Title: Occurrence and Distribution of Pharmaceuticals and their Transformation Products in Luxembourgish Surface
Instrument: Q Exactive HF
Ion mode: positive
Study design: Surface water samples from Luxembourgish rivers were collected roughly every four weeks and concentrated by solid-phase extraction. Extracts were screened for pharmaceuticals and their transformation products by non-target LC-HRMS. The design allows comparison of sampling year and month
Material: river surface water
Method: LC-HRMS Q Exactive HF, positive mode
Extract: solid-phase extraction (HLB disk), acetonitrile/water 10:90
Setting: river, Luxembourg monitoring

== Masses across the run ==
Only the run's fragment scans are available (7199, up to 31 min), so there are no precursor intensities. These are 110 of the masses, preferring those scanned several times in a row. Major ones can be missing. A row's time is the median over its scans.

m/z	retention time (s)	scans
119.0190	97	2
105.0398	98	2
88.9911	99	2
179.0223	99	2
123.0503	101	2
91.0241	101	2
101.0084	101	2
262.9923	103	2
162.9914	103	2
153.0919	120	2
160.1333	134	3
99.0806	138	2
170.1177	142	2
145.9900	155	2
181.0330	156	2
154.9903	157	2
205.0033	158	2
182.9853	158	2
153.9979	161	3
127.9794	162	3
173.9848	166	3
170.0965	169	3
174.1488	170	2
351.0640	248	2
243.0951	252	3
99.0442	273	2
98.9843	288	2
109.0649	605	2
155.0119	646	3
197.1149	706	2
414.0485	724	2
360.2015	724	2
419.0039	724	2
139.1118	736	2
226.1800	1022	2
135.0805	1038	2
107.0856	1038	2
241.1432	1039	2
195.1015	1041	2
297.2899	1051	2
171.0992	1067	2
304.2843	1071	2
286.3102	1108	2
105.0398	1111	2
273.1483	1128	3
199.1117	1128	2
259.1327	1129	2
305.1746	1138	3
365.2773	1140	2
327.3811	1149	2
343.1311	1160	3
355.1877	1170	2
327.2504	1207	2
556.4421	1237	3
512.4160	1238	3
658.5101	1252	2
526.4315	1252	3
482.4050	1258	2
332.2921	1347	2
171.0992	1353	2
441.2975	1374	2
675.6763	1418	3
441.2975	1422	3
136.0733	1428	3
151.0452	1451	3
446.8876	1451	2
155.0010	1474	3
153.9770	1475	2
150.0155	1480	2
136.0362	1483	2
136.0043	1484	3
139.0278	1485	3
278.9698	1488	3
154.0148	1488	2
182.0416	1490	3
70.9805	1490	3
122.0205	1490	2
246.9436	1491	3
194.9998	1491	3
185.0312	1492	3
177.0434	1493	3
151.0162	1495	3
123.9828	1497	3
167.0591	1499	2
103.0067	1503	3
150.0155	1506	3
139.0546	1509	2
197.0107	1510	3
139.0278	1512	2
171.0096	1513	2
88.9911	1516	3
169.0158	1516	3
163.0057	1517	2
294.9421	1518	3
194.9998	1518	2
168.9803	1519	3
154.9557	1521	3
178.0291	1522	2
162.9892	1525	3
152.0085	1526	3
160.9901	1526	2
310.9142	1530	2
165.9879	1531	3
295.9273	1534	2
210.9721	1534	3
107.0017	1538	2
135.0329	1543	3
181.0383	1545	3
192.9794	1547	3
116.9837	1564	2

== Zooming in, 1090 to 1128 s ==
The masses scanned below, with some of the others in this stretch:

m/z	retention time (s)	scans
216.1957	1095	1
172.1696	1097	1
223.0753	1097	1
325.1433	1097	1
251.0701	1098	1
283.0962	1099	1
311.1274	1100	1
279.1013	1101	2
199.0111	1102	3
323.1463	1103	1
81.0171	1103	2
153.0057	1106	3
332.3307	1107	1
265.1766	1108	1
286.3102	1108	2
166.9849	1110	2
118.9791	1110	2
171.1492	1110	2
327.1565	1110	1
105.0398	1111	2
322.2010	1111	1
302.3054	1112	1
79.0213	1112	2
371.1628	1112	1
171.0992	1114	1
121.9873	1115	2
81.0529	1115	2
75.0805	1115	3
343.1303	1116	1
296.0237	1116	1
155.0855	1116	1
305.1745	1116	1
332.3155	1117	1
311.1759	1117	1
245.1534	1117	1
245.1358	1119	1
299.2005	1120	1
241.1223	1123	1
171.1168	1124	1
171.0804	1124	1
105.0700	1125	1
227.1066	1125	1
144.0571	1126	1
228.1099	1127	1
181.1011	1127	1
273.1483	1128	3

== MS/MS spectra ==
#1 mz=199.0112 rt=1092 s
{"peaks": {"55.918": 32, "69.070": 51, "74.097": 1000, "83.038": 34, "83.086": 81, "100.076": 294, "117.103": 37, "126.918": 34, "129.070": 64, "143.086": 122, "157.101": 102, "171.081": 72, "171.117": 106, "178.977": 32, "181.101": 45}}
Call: Likely nickel adduct ion: NiC4H13O5+. A better scan would help confirm this.

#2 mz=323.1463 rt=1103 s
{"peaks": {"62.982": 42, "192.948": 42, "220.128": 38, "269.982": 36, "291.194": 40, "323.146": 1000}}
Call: Best ion formula, uncertain: C15H24NaO6+. A better scan would help confirm this.

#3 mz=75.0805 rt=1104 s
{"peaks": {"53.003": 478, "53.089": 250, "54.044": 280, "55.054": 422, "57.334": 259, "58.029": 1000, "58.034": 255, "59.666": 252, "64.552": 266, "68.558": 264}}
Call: Best ion formula, uncertain: C4H11O+.

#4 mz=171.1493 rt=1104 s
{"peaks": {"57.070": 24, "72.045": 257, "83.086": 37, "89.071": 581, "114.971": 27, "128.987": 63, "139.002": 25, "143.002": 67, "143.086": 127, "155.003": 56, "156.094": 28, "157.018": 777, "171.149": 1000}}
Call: Best ion formula, uncertain: C9H19N2O+.

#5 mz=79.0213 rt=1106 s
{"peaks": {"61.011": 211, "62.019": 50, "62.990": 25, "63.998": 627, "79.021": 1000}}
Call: Best structure, with high confidence: Dimethyl sulfoxide, C[S+](C)[O-] (C2H6OS, [M+H]+).
Candidates for C2H6OS [M+H]+, with the chance of each:
Dimethyl sulfoxide, C[S+](C)[O-] (0.90)
other (0.10)
Peak formulas, by exact mass:
79.021 C2H7OS+ precursor
61.011 C2H5S+

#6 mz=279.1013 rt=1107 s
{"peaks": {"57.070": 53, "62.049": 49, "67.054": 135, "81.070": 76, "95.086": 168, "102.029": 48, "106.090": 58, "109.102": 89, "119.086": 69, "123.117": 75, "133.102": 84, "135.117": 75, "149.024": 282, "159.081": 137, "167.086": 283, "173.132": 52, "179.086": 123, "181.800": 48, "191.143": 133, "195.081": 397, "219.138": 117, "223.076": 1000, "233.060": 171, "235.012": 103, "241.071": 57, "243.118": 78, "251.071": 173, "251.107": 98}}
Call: Neutral losses: C2H4 to 251.071, C2H6O to 233.060. Candidate ion formulas, none certain: C18H15O3+ 0.66; C10H19N2O5S+ 0.27. If C18H15O3+: assigned product ions: 251.107 C17H15O2+, 251.071 C16H11O3+, 233.060 C16H9O2+, 223.076 C15H11O2+, 195.081 C14H11O+, 179.086 C14H11+, 167.086 C13H11+, 159.081 C11H11O+, 149.024 C8H5O3+, 81.070 C6H9+, 67.054 C5H7+. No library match.

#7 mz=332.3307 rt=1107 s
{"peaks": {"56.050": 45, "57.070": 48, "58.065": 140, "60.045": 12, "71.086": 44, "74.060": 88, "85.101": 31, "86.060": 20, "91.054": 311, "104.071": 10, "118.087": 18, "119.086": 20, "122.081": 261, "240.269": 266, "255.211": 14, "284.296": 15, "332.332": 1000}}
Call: [M]+ of C23H42N; probably Benzyl-dimethyl-tetradecylammonium, CCCCCCCCCCCCCC[N+](C)(C)Cc1ccccc1 or a near isomer. Class: Benzene and substituted derivatives.
Peak formulas, by exact mass:
332.332 C23H42N+ precursor
240.269 C16H34N+
119.086 C9H11+
91.054 C7H7+
85.101 C6H13+
71.086 C5H11+
58.065 C3H8N+
57.070 C4H9+
56.050 C3H6N+

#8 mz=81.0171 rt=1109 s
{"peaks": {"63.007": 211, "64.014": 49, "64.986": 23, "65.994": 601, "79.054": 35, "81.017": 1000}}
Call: Neutral losses: H2O to 63.007. No formula scored well. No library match.

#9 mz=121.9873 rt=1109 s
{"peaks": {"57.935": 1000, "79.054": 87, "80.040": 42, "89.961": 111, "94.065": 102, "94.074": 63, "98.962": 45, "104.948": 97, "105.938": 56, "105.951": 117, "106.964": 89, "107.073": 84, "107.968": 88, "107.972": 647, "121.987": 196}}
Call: Reads as inorganic or metal-containing ion.

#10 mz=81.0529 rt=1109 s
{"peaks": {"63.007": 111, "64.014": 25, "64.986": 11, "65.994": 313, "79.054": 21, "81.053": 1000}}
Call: Best ion formula, uncertain: C5H6N+. The selected precursor is its M+1 isotope peak.

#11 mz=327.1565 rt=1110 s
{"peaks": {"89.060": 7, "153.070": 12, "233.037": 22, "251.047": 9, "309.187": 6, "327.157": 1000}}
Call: Best ion formula, uncertain: C18H24NaO4+. A better scan would help confirm this.

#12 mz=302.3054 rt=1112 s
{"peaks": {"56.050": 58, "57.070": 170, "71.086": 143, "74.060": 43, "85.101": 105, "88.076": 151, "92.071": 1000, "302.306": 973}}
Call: C18H40NO2+; most likely C18H39NO2 as [M+H]+. No structure assigned.
Peak formulas, by exact mass:
302.306 C18H40NO2+ precursor
92.071 C3H10NO2+
88.076 C4H10NO+
85.101 C6H13+
74.060 C3H8NO+
71.086 C5H11+
57.070 C4H9+
56.050 C3H6N+

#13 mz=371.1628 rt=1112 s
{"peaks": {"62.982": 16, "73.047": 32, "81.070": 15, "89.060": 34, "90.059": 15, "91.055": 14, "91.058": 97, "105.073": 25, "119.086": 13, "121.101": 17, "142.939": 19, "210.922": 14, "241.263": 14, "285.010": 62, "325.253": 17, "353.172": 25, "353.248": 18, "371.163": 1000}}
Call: Best ion formula, uncertain: C20H28KO4+. A better scan would help confirm this.

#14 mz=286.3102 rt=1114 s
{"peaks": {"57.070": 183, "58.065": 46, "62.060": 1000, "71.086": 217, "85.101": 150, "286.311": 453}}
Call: C18H40NO+; most likely C18H39NO as [M+H]+. No structure assigned.
Candidates for C18H39NO [M+H]+, with the chance of each:
2-(hexadecan-2-ylamino)ethanol, CCCCCCCCCCCCCCC(C)NCCO (0.10)
other (0.90)
Peak formulas, by exact mass:
286.311 C18H40NO+ precursor
85.101 C6H13+
71.086 C5H11+
62.060 C2H8NO+
58.065 C3H8N+
57.070 C4H9+

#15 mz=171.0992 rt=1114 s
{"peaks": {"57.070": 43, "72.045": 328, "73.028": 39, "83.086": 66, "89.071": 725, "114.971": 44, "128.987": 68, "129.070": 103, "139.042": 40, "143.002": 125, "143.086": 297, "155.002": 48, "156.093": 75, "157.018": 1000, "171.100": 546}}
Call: No formula scored well. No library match.

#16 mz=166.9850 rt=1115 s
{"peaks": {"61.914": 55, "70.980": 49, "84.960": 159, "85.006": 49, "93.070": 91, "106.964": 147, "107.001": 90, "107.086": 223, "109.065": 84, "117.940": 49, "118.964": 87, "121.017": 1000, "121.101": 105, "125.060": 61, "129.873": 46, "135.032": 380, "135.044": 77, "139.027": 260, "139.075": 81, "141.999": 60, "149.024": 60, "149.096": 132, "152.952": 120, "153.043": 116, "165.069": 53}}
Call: Reads as inorganic or metal-containing ion. A better scan would help confirm this.

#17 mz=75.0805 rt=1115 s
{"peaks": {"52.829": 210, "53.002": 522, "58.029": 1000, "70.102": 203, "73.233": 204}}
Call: C4H11O+; most likely C4H10O as [M+H]+. No structure assigned.

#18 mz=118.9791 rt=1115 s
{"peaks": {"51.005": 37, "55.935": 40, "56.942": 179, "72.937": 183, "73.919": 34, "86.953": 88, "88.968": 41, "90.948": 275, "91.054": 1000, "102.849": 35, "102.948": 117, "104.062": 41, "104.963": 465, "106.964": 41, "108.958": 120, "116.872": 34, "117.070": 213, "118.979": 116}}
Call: Neutral losses: C2H4 to 90.948, C2H6O to 72.937. No formula scored well. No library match.

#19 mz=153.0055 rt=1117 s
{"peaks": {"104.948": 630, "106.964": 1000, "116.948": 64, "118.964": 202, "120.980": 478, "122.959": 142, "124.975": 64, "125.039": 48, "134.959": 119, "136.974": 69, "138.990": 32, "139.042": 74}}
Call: Reads as inorganic or metal-containing ion.

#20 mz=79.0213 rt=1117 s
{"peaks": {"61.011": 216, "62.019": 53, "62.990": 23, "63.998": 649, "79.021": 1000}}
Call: Best structure, with high confidence: Dimethyl sulfoxide, C[S+](C)[O-] (C2H6OS, [M+H]+).
Candidates for C2H6OS [M+H]+, with the chance of each:
Dimethyl sulfoxide, C[S+](C)[O-] (0.90)
other (0.10)
Peak formulas, by exact mass:
79.021 C2H7OS+ precursor
61.011 C2H5S+

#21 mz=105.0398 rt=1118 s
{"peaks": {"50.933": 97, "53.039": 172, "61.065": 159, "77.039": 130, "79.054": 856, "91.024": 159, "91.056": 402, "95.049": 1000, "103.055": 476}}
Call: No formula scored well. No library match.

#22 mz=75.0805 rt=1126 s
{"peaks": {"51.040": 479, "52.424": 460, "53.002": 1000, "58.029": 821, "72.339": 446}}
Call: C4H11O+; most likely C4H10O as [M+H]+. No structure assigned.

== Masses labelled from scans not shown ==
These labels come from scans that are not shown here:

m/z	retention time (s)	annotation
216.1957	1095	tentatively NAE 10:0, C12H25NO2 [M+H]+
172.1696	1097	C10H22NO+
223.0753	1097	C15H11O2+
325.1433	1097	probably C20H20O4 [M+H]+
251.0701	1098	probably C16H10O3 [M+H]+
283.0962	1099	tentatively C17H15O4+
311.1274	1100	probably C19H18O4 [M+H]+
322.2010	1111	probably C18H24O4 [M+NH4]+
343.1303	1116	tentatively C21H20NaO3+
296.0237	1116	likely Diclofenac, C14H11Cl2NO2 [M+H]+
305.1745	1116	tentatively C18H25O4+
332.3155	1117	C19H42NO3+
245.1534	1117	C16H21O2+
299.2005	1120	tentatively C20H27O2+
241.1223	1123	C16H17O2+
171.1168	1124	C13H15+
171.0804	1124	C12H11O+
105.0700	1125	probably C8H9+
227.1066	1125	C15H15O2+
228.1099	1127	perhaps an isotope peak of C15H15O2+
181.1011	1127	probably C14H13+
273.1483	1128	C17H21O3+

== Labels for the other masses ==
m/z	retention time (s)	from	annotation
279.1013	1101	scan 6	unknown
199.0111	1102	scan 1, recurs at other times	probably a nickel adduct ion (perhaps background, or a peak's tail)
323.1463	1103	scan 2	tentatively C15H24NaO6+
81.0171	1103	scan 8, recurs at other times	unknown (perhaps background, or a peak's tail)
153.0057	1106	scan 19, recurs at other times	probably an inorganic or metal-containing ion (perhaps background, or a peak's tail)
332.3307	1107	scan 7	likely Benzyl-dimethyl-tetradecylammonium or an isomer, C23H42N [M]+, usually a lab contaminant
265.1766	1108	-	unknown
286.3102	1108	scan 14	probably C18H39NO [M+H]+
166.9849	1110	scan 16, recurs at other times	probably an inorganic or metal-containing ion (perhaps background, or a peak's tail)
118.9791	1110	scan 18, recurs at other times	unknown (perhaps background, or a peak's tail)
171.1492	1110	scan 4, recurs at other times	tentatively C9H19N2O+ (perhaps background, or a peak's tail)
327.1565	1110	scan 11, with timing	probably [M+Na]+ of the molecule that gives 322.2010 (C18H24O4)
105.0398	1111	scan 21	unknown
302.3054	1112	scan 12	probably C18H39NO2 [M+H]+
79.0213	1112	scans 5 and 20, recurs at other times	Dimethyl sulfoxide, C2H6OS [M+H]+, usually a lab contaminant (perhaps background, or a peak's tail)
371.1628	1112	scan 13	tentatively C20H28KO4+
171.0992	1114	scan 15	unknown
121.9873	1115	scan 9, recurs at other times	probably an inorganic or metal-containing ion (perhaps background, or a peak's tail)
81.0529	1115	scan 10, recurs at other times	perhaps an isotope peak of C5H6N+ (perhaps background, or a peak's tail)
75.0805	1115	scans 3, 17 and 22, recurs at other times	probably C4H10O [M+H]+ (perhaps background, or a peak's tail)
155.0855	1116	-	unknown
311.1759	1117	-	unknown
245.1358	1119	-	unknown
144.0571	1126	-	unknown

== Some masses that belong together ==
- At 1111 s, 2 masses probably come from one molecule, C18H24O4: 322.2010 [M+NH4]+ and 327.1565 [M+Na]+.